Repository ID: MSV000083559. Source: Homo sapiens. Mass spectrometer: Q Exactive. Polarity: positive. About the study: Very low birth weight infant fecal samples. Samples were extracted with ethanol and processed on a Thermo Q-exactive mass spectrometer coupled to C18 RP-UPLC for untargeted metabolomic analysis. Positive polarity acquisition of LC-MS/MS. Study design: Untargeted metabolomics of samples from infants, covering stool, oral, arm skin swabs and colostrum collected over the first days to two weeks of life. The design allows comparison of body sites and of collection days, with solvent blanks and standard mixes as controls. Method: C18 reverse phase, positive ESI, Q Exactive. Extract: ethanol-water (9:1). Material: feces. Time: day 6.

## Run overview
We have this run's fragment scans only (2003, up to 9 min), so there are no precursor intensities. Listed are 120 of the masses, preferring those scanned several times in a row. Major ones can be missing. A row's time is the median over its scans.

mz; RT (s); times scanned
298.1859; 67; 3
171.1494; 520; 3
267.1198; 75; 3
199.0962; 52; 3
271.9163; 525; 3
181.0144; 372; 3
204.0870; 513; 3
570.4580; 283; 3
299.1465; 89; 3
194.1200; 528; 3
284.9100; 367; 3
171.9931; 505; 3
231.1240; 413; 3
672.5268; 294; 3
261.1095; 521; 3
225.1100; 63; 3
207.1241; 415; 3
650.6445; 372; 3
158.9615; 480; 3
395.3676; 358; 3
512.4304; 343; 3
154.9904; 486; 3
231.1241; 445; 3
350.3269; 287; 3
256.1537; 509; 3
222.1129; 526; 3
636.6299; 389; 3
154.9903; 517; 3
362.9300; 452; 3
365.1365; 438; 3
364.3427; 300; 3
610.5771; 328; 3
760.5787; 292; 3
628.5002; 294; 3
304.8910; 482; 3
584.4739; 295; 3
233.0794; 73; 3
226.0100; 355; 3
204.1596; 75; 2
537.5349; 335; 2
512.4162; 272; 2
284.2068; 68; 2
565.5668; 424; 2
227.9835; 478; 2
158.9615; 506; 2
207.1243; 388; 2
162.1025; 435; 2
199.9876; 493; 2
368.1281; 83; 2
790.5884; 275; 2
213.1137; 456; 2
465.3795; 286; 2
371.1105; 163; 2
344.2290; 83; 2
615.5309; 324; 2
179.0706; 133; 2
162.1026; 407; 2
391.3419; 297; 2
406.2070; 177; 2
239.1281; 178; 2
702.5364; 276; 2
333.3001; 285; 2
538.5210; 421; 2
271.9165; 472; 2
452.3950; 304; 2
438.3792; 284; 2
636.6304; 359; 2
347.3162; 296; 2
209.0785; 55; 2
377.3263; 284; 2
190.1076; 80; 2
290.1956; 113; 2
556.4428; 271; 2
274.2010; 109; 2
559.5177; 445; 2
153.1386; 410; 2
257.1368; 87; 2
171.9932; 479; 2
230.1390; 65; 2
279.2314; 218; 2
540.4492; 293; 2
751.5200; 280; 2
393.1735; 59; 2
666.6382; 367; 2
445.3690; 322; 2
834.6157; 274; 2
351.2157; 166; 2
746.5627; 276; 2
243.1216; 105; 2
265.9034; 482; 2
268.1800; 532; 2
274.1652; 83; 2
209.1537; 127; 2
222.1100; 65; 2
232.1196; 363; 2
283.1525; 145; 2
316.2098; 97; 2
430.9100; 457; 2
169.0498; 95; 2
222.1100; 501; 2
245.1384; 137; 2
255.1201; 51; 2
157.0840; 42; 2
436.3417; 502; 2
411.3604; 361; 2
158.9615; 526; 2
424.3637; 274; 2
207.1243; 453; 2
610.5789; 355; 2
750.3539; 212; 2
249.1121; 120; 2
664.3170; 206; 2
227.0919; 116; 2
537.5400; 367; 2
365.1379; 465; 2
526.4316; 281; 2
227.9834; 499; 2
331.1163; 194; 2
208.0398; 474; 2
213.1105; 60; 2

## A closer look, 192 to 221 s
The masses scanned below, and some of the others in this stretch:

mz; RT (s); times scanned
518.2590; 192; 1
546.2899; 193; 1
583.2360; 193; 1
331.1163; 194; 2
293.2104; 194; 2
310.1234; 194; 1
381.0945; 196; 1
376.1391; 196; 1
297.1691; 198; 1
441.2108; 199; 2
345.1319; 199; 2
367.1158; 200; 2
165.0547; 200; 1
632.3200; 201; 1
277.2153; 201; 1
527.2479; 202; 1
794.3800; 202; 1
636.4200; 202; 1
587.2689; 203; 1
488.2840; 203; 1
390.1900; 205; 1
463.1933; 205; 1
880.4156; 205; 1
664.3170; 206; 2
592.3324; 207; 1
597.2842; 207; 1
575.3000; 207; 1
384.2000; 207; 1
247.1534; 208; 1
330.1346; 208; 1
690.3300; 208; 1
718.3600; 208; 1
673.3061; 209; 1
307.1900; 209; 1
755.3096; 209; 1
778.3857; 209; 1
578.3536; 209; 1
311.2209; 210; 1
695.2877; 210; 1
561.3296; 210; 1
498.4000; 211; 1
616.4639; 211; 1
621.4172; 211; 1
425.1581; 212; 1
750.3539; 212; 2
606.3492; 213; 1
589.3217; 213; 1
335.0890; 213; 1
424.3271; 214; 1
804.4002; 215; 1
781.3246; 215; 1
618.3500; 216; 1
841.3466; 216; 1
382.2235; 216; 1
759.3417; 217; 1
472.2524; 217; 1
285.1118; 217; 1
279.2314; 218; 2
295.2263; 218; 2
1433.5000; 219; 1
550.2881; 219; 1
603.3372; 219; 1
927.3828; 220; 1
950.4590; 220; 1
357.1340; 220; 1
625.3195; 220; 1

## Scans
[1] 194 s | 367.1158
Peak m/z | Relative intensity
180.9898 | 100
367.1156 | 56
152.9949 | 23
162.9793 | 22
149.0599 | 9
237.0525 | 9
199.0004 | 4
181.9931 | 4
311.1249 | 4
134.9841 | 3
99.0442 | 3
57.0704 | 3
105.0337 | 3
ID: Tentative composition C19H20NaO6+. This scan alone may not settle the call.
Peak formulas, by exact mass:
149.0599 C9H9O2+
237.0525 C13H10NaO3+
367.1156 C19H20NaO6+ precursor

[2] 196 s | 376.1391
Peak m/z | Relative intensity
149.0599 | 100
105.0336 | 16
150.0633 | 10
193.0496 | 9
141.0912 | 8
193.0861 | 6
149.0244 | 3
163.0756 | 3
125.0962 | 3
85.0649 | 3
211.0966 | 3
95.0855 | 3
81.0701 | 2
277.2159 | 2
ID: Ion C19H22NO7+, likely [M+NH4]+ of C19H18O7; structure open. Likely class: Benzene and substituted derivatives.
Peak formulas, by exact mass:
105.0336 C7H5O+
141.0912 C8H13O2+
149.0599 C9H9O2+
193.0496 C10H9O4+
193.0861 C11H13O3+

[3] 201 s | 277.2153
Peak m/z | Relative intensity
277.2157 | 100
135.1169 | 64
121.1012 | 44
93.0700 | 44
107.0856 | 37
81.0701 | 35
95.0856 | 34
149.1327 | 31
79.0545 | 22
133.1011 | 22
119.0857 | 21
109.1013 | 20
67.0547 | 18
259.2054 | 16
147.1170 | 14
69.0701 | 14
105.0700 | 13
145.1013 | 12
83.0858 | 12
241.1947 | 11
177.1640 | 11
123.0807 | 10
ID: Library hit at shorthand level: FA 18:3;O | C18H30O3 | [M+H-H2O]+. Only the carbons, unsaturation and extra oxygens of the chain are known.
Peak formulas, by exact mass:
67.0547 C5H7+
69.0701 C5H9+
79.0545 C6H7+
81.0701 C6H9+
83.0858 C6H11+
93.0700 C7H9+
95.0856 C7H11+
105.0700 C8H9+
107.0856 C8H11+
109.1013 C8H13+
119.0857 C9H11+
121.1012 C9H13+
123.0807 C8H11O+
133.1011 C10H13+
135.1169 C10H15+
145.1013 C11H13+
147.1170 C11H15+
149.1327 C11H17+
241.1947 C18H25+
259.2054 C18H27O+
277.2157 C18H29O2+ precursor

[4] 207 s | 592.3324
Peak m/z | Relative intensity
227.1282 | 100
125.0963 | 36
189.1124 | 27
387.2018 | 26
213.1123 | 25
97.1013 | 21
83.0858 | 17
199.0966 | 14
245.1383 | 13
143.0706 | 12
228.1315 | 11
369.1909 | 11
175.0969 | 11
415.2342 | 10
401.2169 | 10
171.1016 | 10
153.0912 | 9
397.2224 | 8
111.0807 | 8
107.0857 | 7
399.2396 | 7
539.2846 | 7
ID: Tentative composition C28H50NO12+.
Peak formulas, by exact mass:
83.0858 C6H11+
97.1013 C7H13+
107.0857 C8H11+
111.0807 C7H11O+
125.0963 C8H13O+
143.0706 C7H11O3+
153.0912 C9H13O2+
171.1016 C9H15O3+
175.0969 C8H15O4+
189.1124 C9H17O4+
199.0966 C10H15O4+
213.1123 C11H17O4+
227.1282 C12H19O4+
245.1383 C12H21O5+
369.1909 C19H29O7+
387.2018 C19H31O8+
397.2224 C21H33O7+
399.2396 C21H35O7+
401.2169 C20H33O8+
415.2342 C21H35O8+
539.2846 C28H43O10+

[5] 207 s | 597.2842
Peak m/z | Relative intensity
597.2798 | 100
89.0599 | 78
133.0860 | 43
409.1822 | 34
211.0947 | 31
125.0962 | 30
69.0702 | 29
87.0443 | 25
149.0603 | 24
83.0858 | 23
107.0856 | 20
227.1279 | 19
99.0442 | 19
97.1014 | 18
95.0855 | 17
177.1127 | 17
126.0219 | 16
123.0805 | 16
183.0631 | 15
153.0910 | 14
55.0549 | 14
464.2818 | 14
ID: Small ions: 133.0860 C6H13O3+, 125.0962 C8H13O+, 123.0805 C8H11O+, 107.0856 C8H11+, 99.0442 C5H7O2+, 97.1014 C7H13+, 95.0855 C7H11+, 89.0599 C4H9O2+, 87.0443 C4H7O2+, 83.0858 C6H11+, 69.0702 C5H9+, 55.0549 C4H7+. Commonly read as 133.0860 (polyethylene glycol unit), 89.0599 (polyethylene glycol unit), though other structures fit.

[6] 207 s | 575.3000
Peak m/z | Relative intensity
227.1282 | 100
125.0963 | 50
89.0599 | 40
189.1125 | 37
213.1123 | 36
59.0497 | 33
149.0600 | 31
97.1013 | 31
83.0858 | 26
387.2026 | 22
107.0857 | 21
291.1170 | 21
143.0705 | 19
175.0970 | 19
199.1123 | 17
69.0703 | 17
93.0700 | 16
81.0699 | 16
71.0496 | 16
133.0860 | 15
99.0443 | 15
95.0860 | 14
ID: Candidate ion formulas, none certain: C35H43O7+, score 0.69. If C35H43O7+: peaks explained: 291.1170 C23H15+, 227.1282 C12H19O4+, 213.1123 C11H17O4+, 199.1123 C14H15O+, 189.1125 C9H17O4+, 175.0970 C8H15O4+, 149.0600 C9H9O2+, 143.0705 C7H11O3+, 125.0963 C8H13O+, 107.0857 C8H11+, 99.0443 C5H7O2+, 97.1013 C7H13+, 95.0860 C7H11+, 93.0700 C7H9+, 83.0858 C6H11+, 81.0699 C6H9+, 71.0496 C4H7O+, 69.0703 C5H9+, 59.0497 C3H7O+.

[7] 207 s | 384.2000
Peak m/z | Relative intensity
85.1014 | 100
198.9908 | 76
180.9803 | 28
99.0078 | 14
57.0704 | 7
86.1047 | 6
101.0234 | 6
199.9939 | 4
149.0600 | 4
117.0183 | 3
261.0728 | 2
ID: Tentative composition C17H31NNaO7+. This ion alone may not settle the call.
Peak formulas, by exact mass:
57.0704 C4H9+
85.1014 C6H13+
99.0078 C4H3O3+
101.0234 C4H5O3+

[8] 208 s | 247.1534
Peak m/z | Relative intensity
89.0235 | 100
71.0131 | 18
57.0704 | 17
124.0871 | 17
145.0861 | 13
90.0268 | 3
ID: Tentatively dibutyl (s)-malate, CCCCOC(=O)CC(O)C(=O)OCCCC (C12H22O5, [M+H]+).
Ranked candidates for C12H22O5 [M+H]+:
dibutyl (s)-malate, CCCCOC(=O)CC(O)C(=O)OCCCC, p=0.67
none of these, p=0.33
Peak formulas, by exact mass:
57.0704 C4H9+
71.0131 C3H3O2+
89.0235 C3H5O3+
145.0861 C7H13O3+

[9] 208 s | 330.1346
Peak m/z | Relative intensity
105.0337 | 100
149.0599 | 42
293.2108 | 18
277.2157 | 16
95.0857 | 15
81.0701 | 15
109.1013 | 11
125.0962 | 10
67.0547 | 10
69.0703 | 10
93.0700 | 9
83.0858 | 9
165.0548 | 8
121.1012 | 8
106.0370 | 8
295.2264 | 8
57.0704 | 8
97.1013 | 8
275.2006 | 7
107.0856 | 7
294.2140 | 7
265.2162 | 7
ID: Ion C18H20NO5+, likely [M+NH4]+ of C18H16O5; structure open.
Peak formulas, by exact mass:
57.0704 C4H9+
67.0547 C5H7+
69.0703 C5H9+
81.0701 C6H9+
83.0858 C6H11+
93.0700 C7H9+
95.0857 C7H11+
97.1013 C7H13+
105.0337 C7H5O+
107.0856 C8H11+
109.1013 C8H13+
121.1012 C9H13+
125.0962 C8H13O+
149.0599 C9H9O2+
165.0548 C9H9O3+

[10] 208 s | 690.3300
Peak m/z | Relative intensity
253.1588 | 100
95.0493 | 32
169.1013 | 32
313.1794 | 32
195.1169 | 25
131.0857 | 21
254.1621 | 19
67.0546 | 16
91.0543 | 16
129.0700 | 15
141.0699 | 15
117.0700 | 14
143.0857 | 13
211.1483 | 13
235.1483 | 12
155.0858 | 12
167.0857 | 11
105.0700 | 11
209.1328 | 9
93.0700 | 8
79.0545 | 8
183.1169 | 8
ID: Ion C32H52NO15+, likely [M+NH4]+ of C32H48O15; structure open.
Peak formulas, by exact mass:
67.0546 C5H7+
79.0545 C6H7+
91.0543 C7H7+
93.0700 C7H9+
95.0493 C6H7O+
105.0700 C8H9+
117.0700 C9H9+
129.0700 C10H9+
131.0857 C10H11+
141.0699 C11H9+
143.0857 C11H11+
155.0858 C12H11+
167.0857 C13H11+
169.1013 C13H13+
183.1169 C14H15+
195.1169 C15H15+
209.1328 C16H17+
211.1483 C16H19+
235.1483 C18H19+
253.1588 C18H21O+
313.1794 C20H25O3+

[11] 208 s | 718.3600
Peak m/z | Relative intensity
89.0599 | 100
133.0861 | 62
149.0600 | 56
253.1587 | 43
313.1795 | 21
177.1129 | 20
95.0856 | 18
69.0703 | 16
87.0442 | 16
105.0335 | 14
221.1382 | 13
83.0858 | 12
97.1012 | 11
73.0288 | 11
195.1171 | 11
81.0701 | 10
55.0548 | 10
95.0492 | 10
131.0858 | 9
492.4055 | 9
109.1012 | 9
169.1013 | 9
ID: Small ions: 169.1013 C13H13+, 133.0861 C6H13O3+, 131.0858 C10H11+, 109.1012 C8H13+, 97.1012 C7H13+, 95.0856 C7H11+, 95.0492 C6H7O+, 89.0599 C4H9O2+, 87.0442 C4H7O2+, 83.0858 C6H11+, 81.0701 C6H9+, 73.0288 C3H5O2+, 69.0703 C5H9+, 55.0548 C4H7+. Commonly read as 133.0861 (polyethylene glycol unit), 89.0599 (polyethylene glycol unit), though other structures fit. Candidate ion formulas, none certain: C41H52NO10+, score 0.43.

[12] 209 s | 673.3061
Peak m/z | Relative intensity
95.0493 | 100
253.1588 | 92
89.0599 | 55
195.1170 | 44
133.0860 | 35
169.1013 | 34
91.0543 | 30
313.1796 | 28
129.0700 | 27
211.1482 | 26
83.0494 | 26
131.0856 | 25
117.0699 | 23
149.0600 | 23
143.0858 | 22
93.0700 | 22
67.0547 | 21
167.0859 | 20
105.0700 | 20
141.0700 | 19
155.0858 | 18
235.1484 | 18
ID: Appears at about the same time as scan 10, and together they fit one molecule, C32H48O15, as [M+NH4]+ there and [M+H]+ here. So this ion is probably C32H49O15+.
Peak formulas, by exact mass:
67.0547 C5H7+
83.0494 C5H7O+
89.0599 C4H9O2+
91.0543 C7H7+
93.0700 C7H9+
95.0493 C6H7O+
105.0700 C8H9+
117.0699 C9H9+
129.0700 C10H9+
131.0856 C10H11+
133.0860 C6H13O3+
141.0700 C11H9+
143.0858 C11H11+
149.0600 C9H9O2+
155.0858 C12H11+
167.0859 C13H11+
169.1013 C13H13+
195.1170 C15H15+
211.1482 C16H19+
235.1484 C18H19+
253.1588 C18H21O+
313.1796 C20H25O3+

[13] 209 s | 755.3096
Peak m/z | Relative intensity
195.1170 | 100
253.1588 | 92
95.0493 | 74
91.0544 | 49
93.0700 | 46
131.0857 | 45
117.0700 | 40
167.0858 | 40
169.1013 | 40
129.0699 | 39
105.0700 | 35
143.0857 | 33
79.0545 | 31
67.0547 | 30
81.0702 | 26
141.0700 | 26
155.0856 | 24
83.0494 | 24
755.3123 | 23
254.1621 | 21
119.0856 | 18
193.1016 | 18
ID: Tentative composition C34H52NaO17+. This ion alone may not settle the call.
Peak formulas, by exact mass:
67.0547 C5H7+
79.0545 C6H7+
81.0702 C6H9+
83.0494 C5H7O+
91.0544 C7H7+
93.0700 C7H9+
95.0493 C6H7O+
105.0700 C8H9+
117.0700 C9H9+
119.0856 C9H11+
129.0699 C10H9+
131.0857 C10H11+
141.0700 C11H9+
143.0857 C11H11+
155.0856 C12H11+
167.0858 C13H11+
169.1013 C13H13+
193.1016 C15H13+
195.1170 C15H15+
253.1588 C18H21O+
755.3123 C34H52NaO17+ precursor

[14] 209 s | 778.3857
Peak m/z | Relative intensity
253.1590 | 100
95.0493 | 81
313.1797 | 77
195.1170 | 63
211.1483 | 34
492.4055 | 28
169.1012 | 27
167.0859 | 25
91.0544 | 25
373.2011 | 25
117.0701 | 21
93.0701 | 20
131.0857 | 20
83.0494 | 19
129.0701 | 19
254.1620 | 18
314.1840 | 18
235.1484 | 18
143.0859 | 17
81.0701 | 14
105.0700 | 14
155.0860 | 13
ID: Small ions: 169.1012 C13H13+, 155.0860 C12H11+, 143.0859 C11H11+, 131.0857 C10H11+, 129.0701 C10H9+, 117.0701 C9H9+, 105.0700 C8H9+, 95.0493 C6H7O+, 93.0701 C7H9+, 91.0544 C7H7+, 83.0494 C5H7O+, 81.0701 C6H9+. Commonly read as 91.0544 (benzyl or tropylium), though other structures fit.

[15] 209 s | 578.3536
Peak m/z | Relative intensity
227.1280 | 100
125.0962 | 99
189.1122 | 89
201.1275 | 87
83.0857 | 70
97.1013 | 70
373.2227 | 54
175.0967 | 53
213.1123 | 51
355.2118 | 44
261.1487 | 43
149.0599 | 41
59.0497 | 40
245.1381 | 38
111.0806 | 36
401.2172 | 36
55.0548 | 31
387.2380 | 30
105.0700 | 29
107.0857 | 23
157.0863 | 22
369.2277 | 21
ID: Tentative composition C28H52NO11+.
Peak formulas, by exact mass:
55.0548 C4H7+
59.0497 C3H7O+
83.0857 C6H11+
97.1013 C7H13+
105.0700 C8H9+
107.0857 C8H11+
111.0806 C7H11O+
125.0962 C8H13O+
149.0599 C9H9O2+
157.0863 C8H13O3+
175.0967 C8H15O4+
189.1122 C9H17O4+
201.1275 C14H17O+
213.1123 C11H17O4+
227.1280 C12H19O4+
245.1381 C12H21O5+
261.1487 C16H21O3+
355.2118 C19H31O6+
369.2277 C20H33O6+
373.2227 C19H33O7+
387.2380 C20H35O7+
401.2172 C20H33O8+

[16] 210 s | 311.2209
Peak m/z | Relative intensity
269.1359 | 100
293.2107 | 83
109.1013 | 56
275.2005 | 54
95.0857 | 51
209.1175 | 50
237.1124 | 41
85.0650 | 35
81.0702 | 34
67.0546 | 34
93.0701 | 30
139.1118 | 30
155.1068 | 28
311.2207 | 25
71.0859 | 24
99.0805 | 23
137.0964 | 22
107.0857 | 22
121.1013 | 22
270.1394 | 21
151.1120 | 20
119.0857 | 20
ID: Ion C18H31O4+, likely [M+H-H2O]+ of C18H32O5; structure open. This scan alone may not settle the call.
Peak formulas, by exact mass:
67.0546 C5H7+
71.0859 C5H11+
81.0702 C6H9+
85.0650 C5H9O+
93.0701 C7H9+
95.0857 C7H11+
99.0805 C6H11O+
107.0857 C8H11+
109.1013 C8H13+
119.0857 C9H11+
121.1013 C9H13+
137.0964 C9H13O+
139.1118 C9H15O+
151.1120 C10H15O+
155.1068 C9H15O2+
209.1175 C12H17O3+
275.2005 C18H27O2+
293.2107 C18H29O3+
311.2207 C18H31O4+ precursor

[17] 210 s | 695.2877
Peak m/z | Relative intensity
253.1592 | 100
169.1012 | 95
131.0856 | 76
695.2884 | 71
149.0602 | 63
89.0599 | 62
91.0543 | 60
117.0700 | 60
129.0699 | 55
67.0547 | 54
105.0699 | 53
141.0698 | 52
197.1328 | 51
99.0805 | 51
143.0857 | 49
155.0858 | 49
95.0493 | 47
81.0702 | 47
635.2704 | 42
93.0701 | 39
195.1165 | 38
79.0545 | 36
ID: Appears at about the same time as scan 10, and together they fit one molecule, C32H48O15, as [M+NH4]+ there and [M+Na]+ here. The ion is then C32H48NaO15+.
Peak formulas, by exact mass:
67.0547 C5H7+
79.0545 C6H7+
81.0702 C6H9+
89.0599 C4H9O2+
91.0543 C7H7+
93.0701 C7H9+
95.0493 C6H7O+
99.0805 C6H11O+
105.0699 C8H9+
117.0700 C9H9+
129.0699 C10H9+
131.0856 C10H11+
141.0698 C11H9+
143.0857 C11H11+
149.0602 C9H9O2+
155.0858 C12H11+
169.1012 C13H13+
195.1165 C15H15+
197.1328 C15H17+
253.1592 C18H21O+
695.2884 C32H48NaO15+ precursor

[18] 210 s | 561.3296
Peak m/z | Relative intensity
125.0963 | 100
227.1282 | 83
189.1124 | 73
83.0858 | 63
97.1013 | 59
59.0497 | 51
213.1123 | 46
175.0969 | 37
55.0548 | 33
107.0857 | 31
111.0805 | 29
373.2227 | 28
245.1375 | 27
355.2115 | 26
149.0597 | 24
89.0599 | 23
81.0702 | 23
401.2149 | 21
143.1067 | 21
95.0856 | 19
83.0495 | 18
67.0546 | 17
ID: Tentative composition C28H49O11+.
Peak formulas, by exact mass:
55.0548 C4H7+
59.0497 C3H7O+
67.0546 C5H7+
81.0702 C6H9+
83.0495 C5H7O+
83.0858 C6H11+
89.0599 C4H9O2+
95.0856 C7H11+
97.1013 C7H13+
107.0857 C8H11+
111.0805 C7H11O+
125.0963 C8H13O+
143.1067 C8H15O2+
149.0597 C9H9O2+
175.0969 C8H15O4+
189.1124 C9H17O4+
213.1123 C11H17O4+
227.1282 C12H19O4+
245.1375 C12H21O5+
355.2115 C19H31O6+
373.2227 C19H33O7+

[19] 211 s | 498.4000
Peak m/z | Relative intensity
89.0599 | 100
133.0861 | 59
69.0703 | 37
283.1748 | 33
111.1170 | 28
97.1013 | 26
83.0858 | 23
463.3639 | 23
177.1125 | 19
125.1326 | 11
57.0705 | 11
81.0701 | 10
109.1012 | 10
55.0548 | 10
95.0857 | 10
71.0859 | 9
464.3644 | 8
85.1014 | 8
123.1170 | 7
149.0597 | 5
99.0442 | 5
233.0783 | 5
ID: Ion C25H56NO8+, likely [M+NH4]+ of C25H52O8; structure open.
Ranked candidates for C25H52O8 [M+NH4]+:
CCCCCCCCCCCC(O)COCCOCCOCCOCCOCCOCCO (in silico), p=0.10
CCCCCCCCCCCOCCOCCOCCOCCOCCOCCOCCO, p=0.04
none of these, p=0.86
Peak formulas, by exact mass:
55.0548 C4H7+
57.0705 C4H9+
69.0703 C5H9+
71.0859 C5H11+
81.0701 C6H9+
83.0858 C6H11+
85.1014 C6H13+
89.0599 C4H9O2+
95.0857 C7H11+
97.1013 C7H13+
99.0442 C5H7O2+
109.1012 C8H13+
111.1170 C8H15+
123.1170 C9H15+
125.1326 C9H17+
133.0861 C6H13O3+
149.0597 C9H9O2+
177.1125 C8H17O4+
283.1748 C12H27O7+
463.3639 C25H51O7+

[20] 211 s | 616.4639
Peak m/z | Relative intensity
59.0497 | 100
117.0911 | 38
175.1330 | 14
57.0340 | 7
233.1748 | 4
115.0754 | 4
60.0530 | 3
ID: [M+NH4]+ of C30H62O11, probably PPG (10), CC(O)COC(C)COC(C)COC(C)COC(C)COC(C)COC(C)COC(C)COC(C)COC(C)CO.
Ranked candidates for C30H62O11 [M+NH4]+:
PPG (10), CC(O)COC(C)COC(C)COC(C)COC(C)COC(C)COC(C)COC(C)COC(C)COC(C)CO, p=0.81
CC(O)COC(C)COC(C)COC(C)COC(C)COCC(C)OCC(C)OCC(C)OCC(C)OCC(C)O, p=0.06
none of these, p=0.13
Peak formulas, by exact mass:
57.0340 C3H5O+
59.0497 C3H7O+
115.0754 C6H11O2+
117.0911 C6H13O2+
175.1330 C9H19O3+
233.1748 C12H25O4+

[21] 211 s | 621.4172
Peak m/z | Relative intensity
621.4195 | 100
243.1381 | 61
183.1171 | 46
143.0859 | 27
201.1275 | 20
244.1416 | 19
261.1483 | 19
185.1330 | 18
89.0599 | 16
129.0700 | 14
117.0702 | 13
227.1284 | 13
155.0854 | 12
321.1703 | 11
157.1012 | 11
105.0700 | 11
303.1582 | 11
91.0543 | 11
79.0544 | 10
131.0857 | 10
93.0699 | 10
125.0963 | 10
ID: Elutes with scan 20, and together they fit one molecule, C30H62O11, as [M+NH4]+ there and [M+Na]+ here. Tentatively PPG (10), CC(O)COC(C)COC(C)COC(C)COC(C)COC(C)COC(C)COC(C)COC(C)COC(C)CO (C30H62O11, [M+Na]+). This ion alone may not settle the call.
Peak formulas, by exact mass:
79.0544 C6H7+
89.0599 C4H9O2+
91.0543 C7H7+
93.0699 C7H9+
105.0700 C8H9+
117.0702 C9H9+
125.0963 C8H13O+
129.0700 C10H9+
131.0857 C10H11+
143.0859 C11H11+
155.0854 C12H11+
157.1012 C12H13+
183.1171 C14H15+
185.1330 C14H17+
201.1275 C14H17O+
227.1284 C12H19O4+
243.1381 C16H19O2+
261.1483 C16H21O3+
321.1703 C18H25O5+
621.4195 C30H62NaO11+ precursor

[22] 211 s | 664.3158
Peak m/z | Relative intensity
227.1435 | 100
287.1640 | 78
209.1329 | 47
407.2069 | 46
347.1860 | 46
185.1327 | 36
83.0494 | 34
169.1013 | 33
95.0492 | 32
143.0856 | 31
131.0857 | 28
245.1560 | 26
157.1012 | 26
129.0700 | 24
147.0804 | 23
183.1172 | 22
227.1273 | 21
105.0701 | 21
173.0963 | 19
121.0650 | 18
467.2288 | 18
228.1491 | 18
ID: Ion C30H50NO15+, likely [M+NH4]+ of C30H46O15; structure open.
Peak formulas, by exact mass:
83.0494 C5H7O+
95.0492 C6H7O+
105.0701 C8H9+
121.0650 C8H9O+
129.0700 C10H9+
131.0857 C10H11+
143.0856 C11H11+
147.0804 C10H11O+
157.1012 C12H13+
169.1013 C13H13+
173.0963 C12H13O+
183.1172 C14H15+
185.1327 C14H17+
209.1329 C16H17+
227.1273 C12H19O4+
227.1435 C16H19O+
287.1640 C18H23O3+
347.1860 C20H27O5+
407.2069 C22H31O7+
467.2288 C24H35O9+

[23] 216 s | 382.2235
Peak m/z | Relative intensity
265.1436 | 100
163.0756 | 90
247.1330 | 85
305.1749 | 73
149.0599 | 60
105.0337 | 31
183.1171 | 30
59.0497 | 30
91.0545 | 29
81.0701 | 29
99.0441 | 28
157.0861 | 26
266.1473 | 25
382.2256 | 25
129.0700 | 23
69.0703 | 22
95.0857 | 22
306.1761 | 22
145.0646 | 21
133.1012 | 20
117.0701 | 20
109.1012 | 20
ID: Ion C20H32NO6+, likely [M+NH4]+ of C20H28O6; structure open.
Peak formulas, by exact mass:
59.0497 C3H7O+
69.0703 C5H9+
81.0701 C6H9+
91.0545 C7H7+
95.0857 C7H11+
99.0441 C5H7O2+
105.0337 C7H5O+
109.1012 C8H13+
117.0701 C9H9+
129.0700 C10H9+
133.1012 C10H13+
145.0646 C10H9O+
149.0599 C9H9O2+
157.0861 C8H13O3+
163.0756 C10H11O2+
183.1171 C14H15+
247.1330 C15H19O3+
265.1436 C15H21O4+
305.1749 C18H25O4+
382.2256 C20H32NO6+ precursor

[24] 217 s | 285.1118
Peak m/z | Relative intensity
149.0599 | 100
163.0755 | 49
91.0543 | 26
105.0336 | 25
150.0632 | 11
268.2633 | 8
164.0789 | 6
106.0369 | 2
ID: Ion C17H17O4+, likely [M+H]+ of C17H16O4; structure open.
Ranked candidates for C17H16O4 [M+H]+:
2-(2-phenylacetyl)oxyethyl benzoate, O=C(Cc1ccccc1)OCCOC(=O)c1ccccc1, p=0.49
none of these, p=0.51
Peak formulas, by exact mass:
91.0543 C7H7+
105.0336 C7H5O+
149.0599 C9H9O2+
163.0755 C10H11O2+

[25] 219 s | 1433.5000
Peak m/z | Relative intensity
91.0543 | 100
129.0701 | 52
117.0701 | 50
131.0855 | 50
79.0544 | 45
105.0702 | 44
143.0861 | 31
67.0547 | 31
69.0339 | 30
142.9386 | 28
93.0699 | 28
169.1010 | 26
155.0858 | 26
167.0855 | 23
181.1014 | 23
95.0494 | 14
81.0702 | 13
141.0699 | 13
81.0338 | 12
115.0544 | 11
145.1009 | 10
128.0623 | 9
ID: Small ions: 169.1010 C13H13+, 155.0858 C12H11+, 145.1009 C11H13+, 143.0861 C11H11+, 141.0699 C11H9+, 131.0855 C10H11+, 129.0701 C10H9+, 117.0701 C9H9+, 115.0544 C9H7+, 105.0702 C8H9+, 95.0494 C6H7O+, 93.0699 C7H9+, 91.0543 C7H7+, 81.0702 C6H9+, 81.0338 C5H5O+, 79.0544 C6H7+, 69.0339 C4H5O+, 67.0547 C5H7+. Commonly read as 91.0543 (benzyl or tropylium), though other structures fit.

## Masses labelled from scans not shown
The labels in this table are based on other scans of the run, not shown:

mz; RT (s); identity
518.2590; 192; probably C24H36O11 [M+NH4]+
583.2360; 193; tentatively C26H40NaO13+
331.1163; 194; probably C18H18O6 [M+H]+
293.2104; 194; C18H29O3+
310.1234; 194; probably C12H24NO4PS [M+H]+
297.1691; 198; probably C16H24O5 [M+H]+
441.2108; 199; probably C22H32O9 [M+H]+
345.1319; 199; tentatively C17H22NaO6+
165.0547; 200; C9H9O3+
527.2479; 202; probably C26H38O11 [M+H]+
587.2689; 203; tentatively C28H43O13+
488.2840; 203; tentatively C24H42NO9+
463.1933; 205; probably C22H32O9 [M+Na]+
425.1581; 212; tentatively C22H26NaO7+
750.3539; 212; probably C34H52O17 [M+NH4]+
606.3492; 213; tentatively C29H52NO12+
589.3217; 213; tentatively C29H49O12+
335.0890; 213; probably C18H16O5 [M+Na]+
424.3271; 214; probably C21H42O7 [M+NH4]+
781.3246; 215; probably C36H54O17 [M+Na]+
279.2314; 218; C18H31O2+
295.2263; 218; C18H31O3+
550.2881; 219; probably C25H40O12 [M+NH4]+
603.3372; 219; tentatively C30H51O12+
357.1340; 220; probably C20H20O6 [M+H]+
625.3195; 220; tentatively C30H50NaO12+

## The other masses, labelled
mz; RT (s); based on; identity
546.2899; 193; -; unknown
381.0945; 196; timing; probably [M+Na]+ of the molecule that gives 376.1391 (C19H18O7)
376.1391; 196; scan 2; probably C19H18O7 [M+NH4]+
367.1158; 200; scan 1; tentatively C19H20NaO6+
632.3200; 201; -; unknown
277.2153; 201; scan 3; putatively FA 18:3;O, C18H30O3 [M+H-H2O]+
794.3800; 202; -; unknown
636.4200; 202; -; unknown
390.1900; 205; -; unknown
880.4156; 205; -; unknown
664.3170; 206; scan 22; probably C30H46O15 [M+NH4]+
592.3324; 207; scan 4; tentatively C28H50NO12+
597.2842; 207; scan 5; unknown
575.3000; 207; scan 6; unknown
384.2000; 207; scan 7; tentatively C17H31NNaO7+
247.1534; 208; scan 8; tentatively dibutyl (s)-malate, C12H22O5 [M+H]+, usually a lab contaminant
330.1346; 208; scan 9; probably C18H16O5 [M+NH4]+
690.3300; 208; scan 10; probably C32H48O15 [M+NH4]+
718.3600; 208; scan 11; unknown
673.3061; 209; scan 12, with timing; probably [M+H]+ of the molecule that gives 690.3300 (C32H48O15)
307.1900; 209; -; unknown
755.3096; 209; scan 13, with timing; probably [M+Na]+ of the molecule that gives 750.3539 (C34H52O17)
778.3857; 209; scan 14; unknown
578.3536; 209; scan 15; tentatively C28H52NO11+
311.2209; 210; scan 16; probably C18H32O5 [M+H-H2O]+
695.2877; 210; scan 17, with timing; probably [M+Na]+ of the molecule that gives 690.3300 (C32H48O15)
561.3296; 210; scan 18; tentatively C28H49O11+
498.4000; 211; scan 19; probably C25H52O8 [M+NH4]+, in a PEG-type series, so probably a contaminant
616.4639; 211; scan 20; likely PPG (10), C30H62O11 [M+NH4]+, usually a lab contaminant
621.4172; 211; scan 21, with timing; probably [M+Na]+ of the molecule that gives 616.4639 (likely PPG (10)), usually a lab contaminant
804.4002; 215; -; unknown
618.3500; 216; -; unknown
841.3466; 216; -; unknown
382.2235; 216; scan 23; probably C20H28O6 [M+NH4]+
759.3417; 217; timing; probably [M+H]+ of the molecule that gives 781.3246 (C36H54O17)
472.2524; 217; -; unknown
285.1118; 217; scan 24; probably C17H16O4 [M+H]+
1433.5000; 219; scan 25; unknown
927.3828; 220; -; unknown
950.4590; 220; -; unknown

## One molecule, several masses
- At 196 s, 2 masses probably come from one molecule, C19H18O7: 376.1391 [M+NH4]+ and 381.0945 [M+Na]+.
- At 208 s, 3 masses probably come from one molecule, C32H48O15: 690.3300 [M+NH4]+, 673.3061 [M+H]+ and 695.2877 [M+Na]+.
- At 211 s, 2 masses probably come from one molecule, likely PPG (10) (C30H62O11), usually a lab contaminant: 616.4639 [M+NH4]+ and 621.4172 [M+Na]+.
- At 212 s, 2 masses probably come from one molecule, C34H52O17: 750.3539 [M+NH4]+ and 755.3096 [M+Na]+.
- At 215 s, 2 masses probably come from one molecule, C36H54O17: 781.3246 [M+Na]+ and 759.3417 [M+H]+.